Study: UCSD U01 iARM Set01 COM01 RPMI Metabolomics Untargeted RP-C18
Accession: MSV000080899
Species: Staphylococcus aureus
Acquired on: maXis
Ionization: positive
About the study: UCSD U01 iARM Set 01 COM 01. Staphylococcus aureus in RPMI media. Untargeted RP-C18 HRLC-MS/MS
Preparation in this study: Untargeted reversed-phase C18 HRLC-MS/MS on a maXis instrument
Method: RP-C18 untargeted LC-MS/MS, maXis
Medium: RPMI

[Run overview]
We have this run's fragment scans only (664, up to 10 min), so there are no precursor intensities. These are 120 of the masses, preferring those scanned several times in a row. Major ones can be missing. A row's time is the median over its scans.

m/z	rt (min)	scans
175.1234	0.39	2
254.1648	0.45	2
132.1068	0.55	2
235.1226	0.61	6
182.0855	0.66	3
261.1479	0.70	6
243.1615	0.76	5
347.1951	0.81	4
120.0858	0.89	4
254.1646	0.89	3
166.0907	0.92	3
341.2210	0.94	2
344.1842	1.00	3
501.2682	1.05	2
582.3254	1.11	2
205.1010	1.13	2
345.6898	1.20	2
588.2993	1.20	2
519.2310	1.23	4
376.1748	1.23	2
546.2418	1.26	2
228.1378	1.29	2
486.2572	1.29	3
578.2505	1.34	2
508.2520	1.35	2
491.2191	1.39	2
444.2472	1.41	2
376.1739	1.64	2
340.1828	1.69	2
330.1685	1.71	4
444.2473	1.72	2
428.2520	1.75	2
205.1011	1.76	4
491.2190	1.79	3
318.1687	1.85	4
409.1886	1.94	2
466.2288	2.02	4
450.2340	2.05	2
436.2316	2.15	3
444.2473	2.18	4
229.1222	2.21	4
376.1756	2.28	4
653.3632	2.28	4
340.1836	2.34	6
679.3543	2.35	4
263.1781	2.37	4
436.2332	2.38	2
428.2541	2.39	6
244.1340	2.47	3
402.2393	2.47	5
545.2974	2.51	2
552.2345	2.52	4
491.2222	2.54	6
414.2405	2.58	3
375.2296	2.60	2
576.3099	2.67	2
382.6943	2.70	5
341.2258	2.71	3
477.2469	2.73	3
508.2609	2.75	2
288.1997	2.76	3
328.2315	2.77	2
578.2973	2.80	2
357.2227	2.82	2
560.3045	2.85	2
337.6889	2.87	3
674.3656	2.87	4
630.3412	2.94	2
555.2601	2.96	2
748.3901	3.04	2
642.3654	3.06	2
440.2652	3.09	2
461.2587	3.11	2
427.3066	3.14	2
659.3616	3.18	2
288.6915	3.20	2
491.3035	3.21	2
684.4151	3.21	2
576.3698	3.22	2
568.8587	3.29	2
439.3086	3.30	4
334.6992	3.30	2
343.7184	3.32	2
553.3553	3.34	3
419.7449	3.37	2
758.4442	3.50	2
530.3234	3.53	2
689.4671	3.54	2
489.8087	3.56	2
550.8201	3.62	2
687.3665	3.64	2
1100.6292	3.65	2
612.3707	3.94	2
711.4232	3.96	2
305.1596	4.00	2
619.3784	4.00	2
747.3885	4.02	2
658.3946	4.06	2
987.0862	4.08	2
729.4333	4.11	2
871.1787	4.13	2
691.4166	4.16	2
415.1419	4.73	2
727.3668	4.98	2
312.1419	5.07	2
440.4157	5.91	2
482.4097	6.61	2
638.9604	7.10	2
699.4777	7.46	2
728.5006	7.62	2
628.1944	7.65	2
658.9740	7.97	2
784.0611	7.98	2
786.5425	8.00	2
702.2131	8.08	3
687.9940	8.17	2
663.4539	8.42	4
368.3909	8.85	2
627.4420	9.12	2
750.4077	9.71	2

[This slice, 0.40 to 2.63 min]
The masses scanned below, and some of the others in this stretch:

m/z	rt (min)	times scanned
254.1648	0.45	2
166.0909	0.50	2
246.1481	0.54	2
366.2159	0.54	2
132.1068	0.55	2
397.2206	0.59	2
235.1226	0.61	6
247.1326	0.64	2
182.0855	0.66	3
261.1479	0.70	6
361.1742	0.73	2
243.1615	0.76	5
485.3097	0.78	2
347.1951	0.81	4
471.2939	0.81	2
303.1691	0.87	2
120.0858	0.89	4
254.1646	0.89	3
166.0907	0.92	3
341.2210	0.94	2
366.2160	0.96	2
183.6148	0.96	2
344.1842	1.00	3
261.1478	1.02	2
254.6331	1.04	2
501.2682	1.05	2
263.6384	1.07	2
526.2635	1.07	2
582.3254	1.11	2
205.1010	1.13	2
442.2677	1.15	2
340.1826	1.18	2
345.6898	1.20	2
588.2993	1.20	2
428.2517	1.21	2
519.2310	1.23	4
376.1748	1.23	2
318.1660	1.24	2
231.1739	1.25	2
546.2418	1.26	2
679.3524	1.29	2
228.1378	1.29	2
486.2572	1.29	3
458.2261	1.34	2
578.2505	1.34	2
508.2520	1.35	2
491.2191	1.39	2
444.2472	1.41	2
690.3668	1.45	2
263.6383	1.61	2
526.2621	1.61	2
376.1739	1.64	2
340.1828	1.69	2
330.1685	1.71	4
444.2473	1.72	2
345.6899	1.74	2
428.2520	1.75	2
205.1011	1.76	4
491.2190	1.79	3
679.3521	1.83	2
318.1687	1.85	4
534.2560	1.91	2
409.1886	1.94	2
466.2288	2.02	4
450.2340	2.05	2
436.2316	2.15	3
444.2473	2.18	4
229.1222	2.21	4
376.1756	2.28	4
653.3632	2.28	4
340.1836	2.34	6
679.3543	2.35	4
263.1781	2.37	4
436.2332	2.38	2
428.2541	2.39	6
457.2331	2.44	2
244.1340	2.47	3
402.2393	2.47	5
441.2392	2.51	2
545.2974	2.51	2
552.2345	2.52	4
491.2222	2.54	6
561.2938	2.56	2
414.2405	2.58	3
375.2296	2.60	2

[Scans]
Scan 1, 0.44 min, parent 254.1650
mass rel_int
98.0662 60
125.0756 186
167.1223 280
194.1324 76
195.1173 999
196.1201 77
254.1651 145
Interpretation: Tentative formulas, best first: C16H20N3+ 0.47. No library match.

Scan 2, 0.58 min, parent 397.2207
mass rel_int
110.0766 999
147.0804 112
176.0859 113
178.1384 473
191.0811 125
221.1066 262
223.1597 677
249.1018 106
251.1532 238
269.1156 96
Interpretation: Ion formula probably C17H29N6O5+. Much of the strong signal is not assigned to this ion.

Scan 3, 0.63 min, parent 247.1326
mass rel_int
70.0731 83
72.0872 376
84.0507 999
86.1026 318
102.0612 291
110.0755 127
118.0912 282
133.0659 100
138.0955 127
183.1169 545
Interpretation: Ion formula probably C15H19O3+. This spectrum alone may not be enough to confirm it. Much of the strong signal is not assigned to this ion.

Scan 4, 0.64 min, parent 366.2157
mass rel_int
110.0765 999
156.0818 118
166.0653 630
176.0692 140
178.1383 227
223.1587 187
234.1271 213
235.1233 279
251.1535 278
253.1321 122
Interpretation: Ion C17H28N5O4+, likely [M+H]+ of C17H27N5O4; structure open. A better scan would help confirm this.
Structure candidates for C17H27N5O4 [M+H]+, most likely first: CC(C)CC(N)C(=O)NC(Cc1cnc[nH]1)C(=O)N1CCCC1C(=O)O: 38%; CCC(C)C(N)C(=O)NC(Cc1cnc[nH]1)C(=O)N1CCCC1C(=O)O: 9%; none of these: 53%
Fragment ions: 235.1233 = C16H15N2+; 166.0653 = C12H8N+; 156.0818 = C11H10N+

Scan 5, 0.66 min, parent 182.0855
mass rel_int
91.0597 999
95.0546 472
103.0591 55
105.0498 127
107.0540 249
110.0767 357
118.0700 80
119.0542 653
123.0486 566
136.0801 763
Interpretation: Losses from the precursor: CH2O2 to 136.0801, C2H5NO2 to 107.0540. No confident formula. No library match.

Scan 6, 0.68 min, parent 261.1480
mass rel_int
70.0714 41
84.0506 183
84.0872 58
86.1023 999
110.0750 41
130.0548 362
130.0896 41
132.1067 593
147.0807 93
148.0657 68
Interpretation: Ion formula probably C11H21N2O5+. This spectrum alone may not be enough to confirm it. Much of the strong signal is not assigned to this ion.

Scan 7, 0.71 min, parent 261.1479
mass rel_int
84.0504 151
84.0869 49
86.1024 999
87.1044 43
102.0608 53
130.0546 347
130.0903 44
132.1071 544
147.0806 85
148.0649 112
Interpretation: Ion formula probably C11H21N2O5+. This spectrum alone may not be enough to confirm it. Much of the strong signal is not assigned to this ion.

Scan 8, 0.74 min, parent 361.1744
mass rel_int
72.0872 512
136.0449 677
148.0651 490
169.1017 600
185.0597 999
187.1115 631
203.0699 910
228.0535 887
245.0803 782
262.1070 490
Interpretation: Ion formula probably C14H25N4O7+.
Structure candidates for C14H24N4O7 [M+H]+, most likely first: Val-Asn-Glu, CC(C)C(N)C(=O)NC(CC(N)=O)C(=O)NC(CCC(=O)O)C(=O)O: 28%; none of these: 72%
Fragment ions: 203.0699 = C12H11O3+; 185.0597 = C12H9O2+

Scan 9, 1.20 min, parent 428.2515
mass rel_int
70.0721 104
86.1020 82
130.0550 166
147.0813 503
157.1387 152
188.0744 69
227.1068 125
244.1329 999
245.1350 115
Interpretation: Ion C19H34N5O6+, likely [M+H]+ of C19H33N5O6; structure open. Likely class: Polypeptides.
Structure candidates for C19H33N5O6 [M+H]+, most likely first: CCC(C)C(NC(=O)C(C)N)C(=O)N1CCCC1C(=O)NC(CCC(N)=O)C(=O)O (in silico): 13%; CC(C)CC(NC(=O)C(C)N)C(=O)N1CCCC1C(=O)NC(CCC(N)=O)C(=O)O (in silico): 8%; none of these: 79%
Fragment ions: 227.1068 = C15H15O2+; 147.0813 = C10H11O+

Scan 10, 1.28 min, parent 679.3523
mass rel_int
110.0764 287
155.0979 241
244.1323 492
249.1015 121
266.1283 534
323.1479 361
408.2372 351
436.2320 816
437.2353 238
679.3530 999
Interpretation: Ion C29H47N10O9+, likely [M+H]+ of C29H46N10O9; structure open. Likely class: Polypeptides.
Structure candidates for C29H46N10O9 [M+H]+, most likely first: CC(C)CC(NC(=O)CNC(=O)C(CCC(N)=O)NC(=O)C(N)Cc1cnc[nH]1)C(=O)N1CCCC1C(=O)NC(CCC(N)=O)C(=O)O: 46%; CCC(C)C(NC(=O)CNC(=O)C(CCC(N)=O)NC(=O)C(N)Cc1cnc[nH]1)C(=O)N1CCCC1C(=O)NC(CCC(N)=O)C(=O)O (in silico): 5%; none of these: 49%
Fragment ions: 679.3530 = C29H47N10O9+ precursor; 266.1283 = C16H16N3O+; 249.1015 = C16H13N2O+

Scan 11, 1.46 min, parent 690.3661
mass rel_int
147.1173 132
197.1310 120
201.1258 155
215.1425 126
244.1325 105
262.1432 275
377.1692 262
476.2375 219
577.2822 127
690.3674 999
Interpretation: Ion C29H52N7O12+, likely [M+H]+ of C29H51N7O12; structure open. Likely class: Peptidomimetics.
Fragment ions: 690.3674 = C29H52N7O12+ precursor; 476.2375 = C19H34N5O9+; 215.1425 = C15H19O+; 197.1310 = C15H17+; 147.1173 = C11H15+

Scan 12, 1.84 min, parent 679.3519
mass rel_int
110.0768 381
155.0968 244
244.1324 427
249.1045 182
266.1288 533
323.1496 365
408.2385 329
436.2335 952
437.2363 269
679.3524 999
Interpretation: Ion C29H47N10O9+, likely [M+H]+ of C29H46N10O9; structure open. Likely class: Polypeptides.
Structure candidates for C29H46N10O9 [M+H]+, most likely first: CC(C)CC(NC(=O)CNC(=O)C(CCC(N)=O)NC(=O)C(N)Cc1cnc[nH]1)C(=O)N1CCCC1C(=O)NC(CCC(N)=O)C(=O)O: 46%; CCC(C)C(NC(=O)CNC(=O)C(CCC(N)=O)NC(=O)C(N)Cc1cnc[nH]1)C(=O)N1CCCC1C(=O)NC(CCC(N)=O)C(=O)O (in silico): 5%; none of these: 49%
Fragment ions: 679.3524 = C29H47N10O9+ precursor; 266.1288 = C16H16N3O+

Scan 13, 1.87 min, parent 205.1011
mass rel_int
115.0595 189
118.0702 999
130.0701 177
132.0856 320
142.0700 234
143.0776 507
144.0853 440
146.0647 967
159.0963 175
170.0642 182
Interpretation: Level 4: C8H17N2O2S+.
Fragment ions: 170.0642 = C8H12NOS+ (loss of H2O + NH3); 159.0963 = C7H15N2S+ (loss of CH2O2); 146.0647 = C6H12NOS+ (loss of C2H5NO); 144.0853 = C7H14NS+ (loss of CH3NO2); 142.0700 = C7H12NS+ (loss of CH5NO2); 132.0856 = C6H14NS+ (loss of C2H3NO2); 130.0701 = C6H12NS+ (loss of C2H5NO2); 118.0702 = C5H12NS+ (loss of C3H5NO2)

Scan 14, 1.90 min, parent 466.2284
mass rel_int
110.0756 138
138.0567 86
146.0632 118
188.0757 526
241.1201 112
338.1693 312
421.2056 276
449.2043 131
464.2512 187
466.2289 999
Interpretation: Ion C19H33N5NaO7+, likely [M+Na]+ of C19H33N5O7; structure open.
Fragment ions: 466.2289 = C19H33N5NaO7+ precursor; 449.2043 = C19H30N4NaO7+ (loss of NH3); 421.2056 = C18H30N4NaO6+ (loss of CH3NO); 138.0567 = C7H8NO2+

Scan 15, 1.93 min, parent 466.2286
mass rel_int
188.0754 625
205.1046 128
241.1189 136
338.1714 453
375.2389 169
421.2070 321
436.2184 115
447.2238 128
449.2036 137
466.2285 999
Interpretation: Ion C19H33N5NaO7+, likely [M+Na]+ of C19H33N5O7; structure open.
Fragment ions: 466.2285 = C19H33N5NaO7+ precursor; 449.2036 = C19H30N4NaO7+ (loss of NH3); 436.2184 = C18H31N5NaO6+ (loss of CH2O); 421.2070 = C18H30N4NaO6+ (loss of CH3NO); 375.2389 = C18H32N4NaO3+ (loss of CHNO4); 205.1046 = C8H14N4NaO+

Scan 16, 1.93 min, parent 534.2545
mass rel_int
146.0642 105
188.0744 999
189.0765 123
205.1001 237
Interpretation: Ion C25H36N5O8+, likely [M+H]+ of C25H35N5O8; structure open.

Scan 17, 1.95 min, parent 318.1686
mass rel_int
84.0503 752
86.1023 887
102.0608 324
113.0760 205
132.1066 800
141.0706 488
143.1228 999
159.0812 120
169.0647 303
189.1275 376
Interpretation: Ion formula probably C13H24N3O6+. This spectrum alone may not be enough to confirm it. Much of the strong signal is not assigned to this ion.

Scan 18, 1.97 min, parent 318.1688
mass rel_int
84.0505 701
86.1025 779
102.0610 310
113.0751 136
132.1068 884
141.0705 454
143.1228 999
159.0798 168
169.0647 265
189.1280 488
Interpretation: Ion formula probably C13H24N3O6+. This spectrum alone may not be enough to confirm it. Much of the strong signal is not assigned to this ion.

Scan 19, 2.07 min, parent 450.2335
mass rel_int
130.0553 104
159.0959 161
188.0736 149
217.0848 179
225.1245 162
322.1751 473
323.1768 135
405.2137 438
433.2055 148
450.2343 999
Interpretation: Ion C19H33N5NaO6+, likely [M+Na]+ of C19H33N5O6; structure open. Likely class: Polypeptides. A better scan would help confirm this.
Structure candidates for C19H33N5O6 [M+Na]+, most likely first: CC(C)CC(NC(=O)C(C)N)C(=O)N1CCCC1C(=O)NC(CCC(N)=O)C(=O)O (in silico): 11%; CCC(C)C(NC(=O)C(C)N)C(=O)N1CCCC1C(=O)NC(CCC(N)=O)C(=O)O (in silico): 4%; none of these: 85%
Fragment ions: 450.2343 = C19H33N5NaO6+ precursor; 433.2055 = C19H30N4NaO6+ (loss of NH3); 405.2137 = C18H30N4NaO5+ (loss of CH3NO)

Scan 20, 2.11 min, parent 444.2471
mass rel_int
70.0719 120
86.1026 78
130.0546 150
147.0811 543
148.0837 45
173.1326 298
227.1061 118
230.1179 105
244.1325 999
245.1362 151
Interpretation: Ion C19H34N5O7+, likely [M+H]+ of C19H33N5O7; structure open. A better scan would help confirm this.
Structure candidates for C19H33N5O7 [M+H]+, most likely first: CCC(C)C(NC(=O)C(N)CO)C(=O)N1CCCC1C(=O)NC(CCC(N)=O)C(=O)O (in silico): 10%; CC(C)CC(NC(=O)C(N)CO)C(=O)N1CCCC1C(=O)NC(CCC(N)=O)C(=O)O (in silico): 5%; none of these: 85%
Fragment ions: 244.1325 = C15H18NO2+; 230.1179 = C14H16NO2+; 227.1061 = C15H15O2+; 173.1326 = C13H17+; 147.0811 = C10H11O+

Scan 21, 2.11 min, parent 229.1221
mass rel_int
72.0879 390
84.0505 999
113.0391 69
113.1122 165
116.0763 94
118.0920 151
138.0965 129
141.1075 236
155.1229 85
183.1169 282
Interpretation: Losses from the precursor: CH2O2 to 183.1169. No confident formula. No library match.

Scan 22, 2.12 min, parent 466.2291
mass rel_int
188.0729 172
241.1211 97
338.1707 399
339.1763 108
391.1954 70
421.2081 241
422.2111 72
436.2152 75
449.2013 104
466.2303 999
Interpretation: Ion C19H33N5NaO7+, likely [M+Na]+ of C19H33N5O7; structure open.
Fragment ions: 466.2303 = C19H33N5NaO7+ precursor; 449.2013 = C19H30N4NaO7+ (loss of NH3); 436.2152 = C18H31N5NaO6+ (loss of CH2O); 421.2081 = C18H30N4NaO6+ (loss of CH3NO); 391.1954 = C17H28N4NaO5+ (loss of C2H5NO2); 188.0729 = C11H10NO2+

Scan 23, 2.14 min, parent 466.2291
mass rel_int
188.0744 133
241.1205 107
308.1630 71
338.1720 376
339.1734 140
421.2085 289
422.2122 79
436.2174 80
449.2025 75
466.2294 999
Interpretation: Ion C19H33N5NaO7+, likely [M+Na]+ of C19H33N5O7; structure open.
Fragment ions: 466.2294 = C19H33N5NaO7+ precursor; 449.2025 = C19H30N4NaO7+ (loss of NH3); 436.2174 = C18H31N5NaO6+ (loss of CH2O); 421.2085 = C18H30N4NaO6+ (loss of CH3NO)

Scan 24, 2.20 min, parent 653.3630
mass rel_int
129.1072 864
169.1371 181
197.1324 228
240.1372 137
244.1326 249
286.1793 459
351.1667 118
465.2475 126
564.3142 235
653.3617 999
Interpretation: Ion C29H49N8O9+, likely [M+H]+ of C29H48N8O9; structure open. Likely class: Polypeptides.
Structure candidates for C29H48N8O9 [M+H]+, most likely first: CC(NC(=O)C(NC(=O)C1CCCN1C(=O)C(CCCCN)NC(=O)C(CCC(N)=O)NC(=O)C1CCC(=O)N1)C(C)C)C(=O)O (in silico): 14%; none of these: 86%
Fragment ions: 653.3617 = C29H49N8O9+ precursor; 564.3142 = C26H42N7O7+ (loss of C3H7NO2); 197.1324 = C15H17+

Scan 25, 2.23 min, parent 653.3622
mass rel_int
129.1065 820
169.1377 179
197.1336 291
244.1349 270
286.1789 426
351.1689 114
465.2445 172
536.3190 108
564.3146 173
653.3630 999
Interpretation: Ion C29H49N8O9+, likely [M+H]+ of C29H48N8O9; structure open. Likely class: Polypeptides.
Structure candidates for C29H48N8O9 [M+H]+, most likely first: CC(NC(=O)C(NC(=O)C1CCCN1C(=O)C(CCCCN)NC(=O)C(CCC(N)=O)NC(=O)C1CCC(=O)N1)C(C)C)C(=O)O (in silico): 14%; none of these: 86%
Fragment ions: 653.3630 = C29H49N8O9+ precursor; 564.3146 = C26H42N7O7+ (loss of C3H7NO2); 536.3190 = C25H42N7O6+ (loss of C4H7NO3); 197.1336 = C15H17+

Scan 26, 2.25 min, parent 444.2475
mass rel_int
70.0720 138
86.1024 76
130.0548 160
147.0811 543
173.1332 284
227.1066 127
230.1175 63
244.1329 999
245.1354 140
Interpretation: Ion C19H34N5O7+, likely [M+H]+ of C19H33N5O7; structure open. A better scan would help confirm this.
Structure candidates for C19H33N5O7 [M+H]+, most likely first: CCC(C)C(NC(=O)C(N)CO)C(=O)N1CCCC1C(=O)NC(CCC(N)=O)C(=O)O (in silico): 11%; CC(C)CC(NC(=O)C(N)CO)C(=O)N1CCCC1C(=O)NC(CCC(N)=O)C(=O)O (in silico): 6%; none of these: 83%
Fragment ions: 244.1329 = C15H18NO2+; 230.1175 = C14H16NO2+; 227.1066 = C15H15O2+; 173.1332 = C13H17+; 147.0811 = C10H11O+

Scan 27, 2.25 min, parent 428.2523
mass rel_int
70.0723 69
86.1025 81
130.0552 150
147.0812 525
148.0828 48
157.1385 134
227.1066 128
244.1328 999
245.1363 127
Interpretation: Ion formula probably C19H34N5O6+.
Structure candidates for C19H33N5O6 [M+H]+, most likely first: CCC(C)C(NC(=O)C(C)N)C(=O)N1CCCC1C(=O)NC(CCC(N)=O)C(=O)O (in silico): 9%; CC(C)CC(NC(=O)C(C)N)C(=O)N1CCCC1C(=O)NC(CCC(N)=O)C(=O)O (in silico): 4%; none of these: 87%
Fragment ions: 227.1066 = C15H15O2+; 147.0812 = C10H11O+

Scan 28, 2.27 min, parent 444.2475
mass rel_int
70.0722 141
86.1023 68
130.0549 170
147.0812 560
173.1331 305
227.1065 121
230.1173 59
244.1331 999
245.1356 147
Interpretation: Ion C19H34N5O7+, likely [M+H]+ of C19H33N5O7; structure open. A better scan would help confirm this.
Structure candidates for C19H33N5O7 [M+H]+, most likely first: CCC(C)C(NC(=O)C(N)CO)C(=O)N1CCCC1C(=O)NC(CCC(N)=O)C(=O)O (in silico): 11%; CC(C)CC(NC(=O)C(N)CO)C(=O)N1CCCC1C(=O)NC(CCC(N)=O)C(=O)O (in silico): 6%; none of these: 83%
Fragment ions: 244.1331 = C15H18NO2+; 230.1173 = C14H16NO2+; 227.1065 = C15H15O2+; 173.1331 = C13H17+; 147.0812 = C10H11O+

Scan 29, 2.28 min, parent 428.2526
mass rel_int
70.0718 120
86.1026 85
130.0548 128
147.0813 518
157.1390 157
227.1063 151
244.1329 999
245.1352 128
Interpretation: Ion formula probably C19H34N5O6+.
Structure candidates for C19H33N5O6 [M+H]+, most likely first: CCC(C)C(NC(=O)C(C)N)C(=O)N1CCCC1C(=O)NC(CCC(N)=O)C(=O)O (in silico): 9%; CC(C)CC(NC(=O)C(C)N)C(=O)N1CCCC1C(=O)NC(CCC(N)=O)C(=O)O (in silico): 4%; none of these: 87%
Fragment ions: 227.1063 = C15H15O2+; 147.0813 = C10H11O+

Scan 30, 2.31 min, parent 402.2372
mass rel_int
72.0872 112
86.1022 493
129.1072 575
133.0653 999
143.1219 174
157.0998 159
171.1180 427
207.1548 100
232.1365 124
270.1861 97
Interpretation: Ion formula probably C17H32N5O6+. This spectrum alone may not be enough to confirm it.
Fragment ions: 171.1180 = C13H15+; 157.0998 = C12H13+; 133.0653 = C9H9O+

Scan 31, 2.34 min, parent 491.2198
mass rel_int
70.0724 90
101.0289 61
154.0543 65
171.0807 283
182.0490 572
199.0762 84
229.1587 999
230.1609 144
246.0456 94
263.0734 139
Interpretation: Ion C20H35N4O8S+, likely [M+H]+ of C20H34N4O8S; structure open. Likely class: Polypeptides. A better scan would help confirm this.
Fragment ions: 229.1587 = C16H21O+; 182.0490 = C5H12NO4S+; 171.0807 = C12H11O+; 154.0543 = C4H12NO3S+

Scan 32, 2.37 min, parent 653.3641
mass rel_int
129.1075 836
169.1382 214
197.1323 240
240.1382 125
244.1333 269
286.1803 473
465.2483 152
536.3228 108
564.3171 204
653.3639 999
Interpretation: Ion C29H49N8O9+, likely [M+H]+ of C29H48N8O9; structure open. Likely class: Polypeptides.
Structure candidates for C29H48N8O9 [M+H]+, most likely first: CC(NC(=O)C(NC(=O)C1CCCN1C(=O)C(CCCCN)NC(=O)C(CCC(N)=O)NC(=O)C1CCC(=O)N1)C(C)C)C(=O)O (in silico): 14%; none of these: 86%
Fragment ions: 653.3639 = C29H49N8O9+ precursor; 564.3171 = C26H42N7O7+ (loss of C3H7NO2); 536.3228 = C25H42N7O6+ (loss of C4H7NO3); 240.1382 = C16H18NO+; 197.1323 = C15H17+

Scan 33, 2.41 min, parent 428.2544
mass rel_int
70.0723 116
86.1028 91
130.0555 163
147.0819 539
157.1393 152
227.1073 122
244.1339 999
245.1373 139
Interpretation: Ion formula probably C19H34N5O6+. Much of the strong signal is not assigned to this ion.

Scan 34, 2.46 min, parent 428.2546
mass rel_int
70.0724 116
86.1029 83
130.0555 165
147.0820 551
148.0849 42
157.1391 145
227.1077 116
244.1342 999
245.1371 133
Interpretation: Ion formula probably C19H34N5O6+. Much of the strong signal is not assigned to this ion.

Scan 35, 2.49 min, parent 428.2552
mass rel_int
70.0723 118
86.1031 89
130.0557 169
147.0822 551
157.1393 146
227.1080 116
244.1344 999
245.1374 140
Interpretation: Ion formula probably C19H34N5O6+. Much of the strong signal is not assigned to this ion.

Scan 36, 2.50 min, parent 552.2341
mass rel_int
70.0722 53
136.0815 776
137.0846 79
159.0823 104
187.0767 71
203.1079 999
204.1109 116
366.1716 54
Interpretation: Ion C24H34N5O10+, likely [M+H]+ of C24H33N5O10; structure open. A better scan would help confirm this.
Structure candidates for C24H33N5O10 [M+H]+, most likely first: CC(NC(=O)C(N)CC(=O)O)C(=O)NC(Cc1ccc(O)cc1)C(=O)N1CCCC1C(=O)NC(CO)C(=O)O: 39%; none of these: 61%
Fragment ions: 366.1716 = C22H24NO4+ (loss of C2H10N4O6); 203.1079 = C13H15O2+; 187.0767 = C12H11O2+; 159.0823 = C11H11O+

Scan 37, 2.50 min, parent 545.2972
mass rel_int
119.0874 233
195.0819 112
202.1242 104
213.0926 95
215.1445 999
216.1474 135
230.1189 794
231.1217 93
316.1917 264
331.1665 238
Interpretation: Ion C23H41N6O9+, likely [M+H]+ of C23H40N6O9; structure open. Likely class: Carboxylic acids and derivatives.
Structure candidates for C23H40N6O9 [M+H]+, most likely first: CC(C)C(NC(=O)C1CCCN1C(=O)C(NC(=O)C(CCC(N)=O)NC(=O)C(N)C(C)O)C(C)O)C(=O)O (in silico): 22%; none of these: 78%
Fragment ions: 316.1917 = C19H26NO3+; 230.1189 = C14H16NO2+; 215.1445 = C15H19O+; 202.1242 = C13H16NO+

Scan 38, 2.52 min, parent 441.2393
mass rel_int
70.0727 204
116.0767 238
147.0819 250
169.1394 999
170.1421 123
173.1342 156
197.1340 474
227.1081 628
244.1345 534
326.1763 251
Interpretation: Ion formula probably C20H33N4O7+. This spectrum alone may not be enough to confirm it.
Fragment ions: 244.1345 = C15H18NO2+ (loss of C5H15N3O5); 227.1081 = C15H15O2+; 197.1340 = C15H17+; 173.1342 = C13H17+; 147.0819 = C10H11O+

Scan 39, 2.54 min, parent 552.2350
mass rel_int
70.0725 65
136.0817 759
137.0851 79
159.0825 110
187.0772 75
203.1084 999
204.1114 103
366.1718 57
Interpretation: Ion C24H34N5O10+, likely [M+H]+ of C24H33N5O10; structure open. A better scan would help confirm this.
Structure candidates for C24H33N5O10 [M+H]+, most likely first: CC(NC(=O)C(N)CC(=O)O)C(=O)NC(Cc1ccc(O)cc1)C(=O)N1CCCC1C(=O)NC(CO)C(=O)O: 39%; none of these: 61%
Fragment ions: 366.1718 = C22H24NO4+ (loss of C2H10N4O6); 203.1084 = C13H15O2+; 187.0772 = C12H11O2+

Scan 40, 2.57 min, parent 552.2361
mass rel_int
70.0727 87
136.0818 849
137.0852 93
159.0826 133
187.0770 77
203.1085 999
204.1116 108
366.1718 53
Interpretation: Ion formula probably C24H34N5O10+. A better scan would help confirm this.
Structure candidates for C24H33N5O10 [M+H]+, most likely first: CC(NC(=O)C(N)CC(=O)O)C(=O)NC(Cc1ccc(O)cc1)C(=O)N1CCCC1C(=O)NC(CO)C(=O)O: 29%; none of these: 71%
Fragment ions: 366.1718 = C22H24NO4+ (loss of C2H10N4O6); 203.1085 = C13H15O2+; 187.0770 = C12H11O2+

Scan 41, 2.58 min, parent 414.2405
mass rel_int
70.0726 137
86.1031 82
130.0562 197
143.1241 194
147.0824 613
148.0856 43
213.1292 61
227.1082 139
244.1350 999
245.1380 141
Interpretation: Ion formula probably C18H32N5O6+. A better scan would help confirm this.

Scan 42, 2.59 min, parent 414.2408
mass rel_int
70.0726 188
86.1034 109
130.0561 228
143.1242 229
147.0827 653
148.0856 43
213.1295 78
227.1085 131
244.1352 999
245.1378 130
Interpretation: Ion formula probably C18H32N5O6+. A better scan would help confirm this. Much of the strong signal is not assigned to this ion.

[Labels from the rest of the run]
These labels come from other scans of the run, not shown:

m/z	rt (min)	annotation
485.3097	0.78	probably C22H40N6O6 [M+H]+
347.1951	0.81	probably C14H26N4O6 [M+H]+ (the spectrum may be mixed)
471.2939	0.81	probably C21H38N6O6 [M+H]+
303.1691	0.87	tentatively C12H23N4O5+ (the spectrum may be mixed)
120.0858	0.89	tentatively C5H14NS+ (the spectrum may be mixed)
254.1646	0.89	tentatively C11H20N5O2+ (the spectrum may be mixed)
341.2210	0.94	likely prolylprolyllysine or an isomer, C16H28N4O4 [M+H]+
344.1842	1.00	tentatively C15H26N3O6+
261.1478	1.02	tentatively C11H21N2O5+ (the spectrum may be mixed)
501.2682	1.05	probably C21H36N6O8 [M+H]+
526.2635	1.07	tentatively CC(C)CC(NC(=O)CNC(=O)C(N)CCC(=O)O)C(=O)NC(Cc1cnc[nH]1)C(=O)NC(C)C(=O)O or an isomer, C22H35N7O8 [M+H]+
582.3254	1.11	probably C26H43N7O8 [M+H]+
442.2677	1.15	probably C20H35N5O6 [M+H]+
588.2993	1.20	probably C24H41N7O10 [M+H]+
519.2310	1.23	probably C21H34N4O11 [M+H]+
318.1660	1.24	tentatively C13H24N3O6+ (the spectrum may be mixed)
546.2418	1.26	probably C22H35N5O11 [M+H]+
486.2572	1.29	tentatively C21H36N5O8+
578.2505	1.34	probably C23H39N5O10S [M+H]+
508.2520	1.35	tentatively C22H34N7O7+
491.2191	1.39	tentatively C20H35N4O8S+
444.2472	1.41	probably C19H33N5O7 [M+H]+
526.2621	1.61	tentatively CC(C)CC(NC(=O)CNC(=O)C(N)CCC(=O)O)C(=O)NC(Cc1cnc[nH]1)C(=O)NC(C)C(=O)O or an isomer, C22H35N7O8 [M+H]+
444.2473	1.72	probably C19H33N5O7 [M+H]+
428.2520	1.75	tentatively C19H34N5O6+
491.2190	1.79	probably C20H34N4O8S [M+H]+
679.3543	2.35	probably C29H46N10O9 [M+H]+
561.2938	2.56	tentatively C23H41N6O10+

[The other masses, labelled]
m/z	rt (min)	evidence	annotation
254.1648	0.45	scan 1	not assigned
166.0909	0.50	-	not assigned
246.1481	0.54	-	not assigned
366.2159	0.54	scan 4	probably C17H27N5O4 [M+H]+
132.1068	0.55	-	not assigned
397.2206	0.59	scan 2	tentatively C17H29N6O5+ (the spectrum may be mixed)
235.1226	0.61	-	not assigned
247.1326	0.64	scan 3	tentatively C15H19O3+ (the spectrum may be mixed)
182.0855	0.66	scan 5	not assigned
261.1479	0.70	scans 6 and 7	tentatively C11H21N2O5+ (the spectrum may be mixed)
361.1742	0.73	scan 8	tentatively C14H25N4O7+
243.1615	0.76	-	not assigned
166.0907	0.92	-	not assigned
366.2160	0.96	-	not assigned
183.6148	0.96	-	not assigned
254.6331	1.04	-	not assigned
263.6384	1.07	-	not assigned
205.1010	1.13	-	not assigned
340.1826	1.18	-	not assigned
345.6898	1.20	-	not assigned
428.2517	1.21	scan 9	probably C19H33N5O6 [M+H]+
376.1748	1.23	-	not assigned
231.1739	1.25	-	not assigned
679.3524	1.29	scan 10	probably C29H46N10O9 [M+H]+
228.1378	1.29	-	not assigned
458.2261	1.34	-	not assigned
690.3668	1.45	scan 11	probably C29H51N7O12 [M+H]+
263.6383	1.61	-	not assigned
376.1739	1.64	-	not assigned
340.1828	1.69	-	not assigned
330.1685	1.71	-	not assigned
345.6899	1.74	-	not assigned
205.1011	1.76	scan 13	C8H17N2O2S+
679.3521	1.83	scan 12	probably C29H46N10O9 [M+H]+
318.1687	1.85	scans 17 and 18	tentatively C13H24N3O6+ (the spectrum may be mixed)
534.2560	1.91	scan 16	probably C25H35N5O8 [M+H]+
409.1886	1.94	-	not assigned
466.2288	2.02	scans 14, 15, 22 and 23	probably C19H33N5O7 [M+Na]+
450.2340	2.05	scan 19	probably C19H33N5O6 [M+Na]+
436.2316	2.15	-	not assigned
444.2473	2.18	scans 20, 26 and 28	probably C19H33N5O7 [M+H]+
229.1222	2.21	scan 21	not assigned
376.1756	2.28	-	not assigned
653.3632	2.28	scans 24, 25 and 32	probably C29H48N8O9 [M+H]+
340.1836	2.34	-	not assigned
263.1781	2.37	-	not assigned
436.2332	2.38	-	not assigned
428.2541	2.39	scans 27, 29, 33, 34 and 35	tentatively C19H34N5O6+
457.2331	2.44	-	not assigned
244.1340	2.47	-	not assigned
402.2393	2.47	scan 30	tentatively C17H32N5O6+
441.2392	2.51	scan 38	tentatively C20H33N4O7+
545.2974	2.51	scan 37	probably C23H40N6O9 [M+H]+
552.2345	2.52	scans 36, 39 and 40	probably C24H33N5O10 [M+H]+
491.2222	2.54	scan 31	probably C20H34N4O8S [M+H]+
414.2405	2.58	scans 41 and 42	tentatively C18H32N5O6+
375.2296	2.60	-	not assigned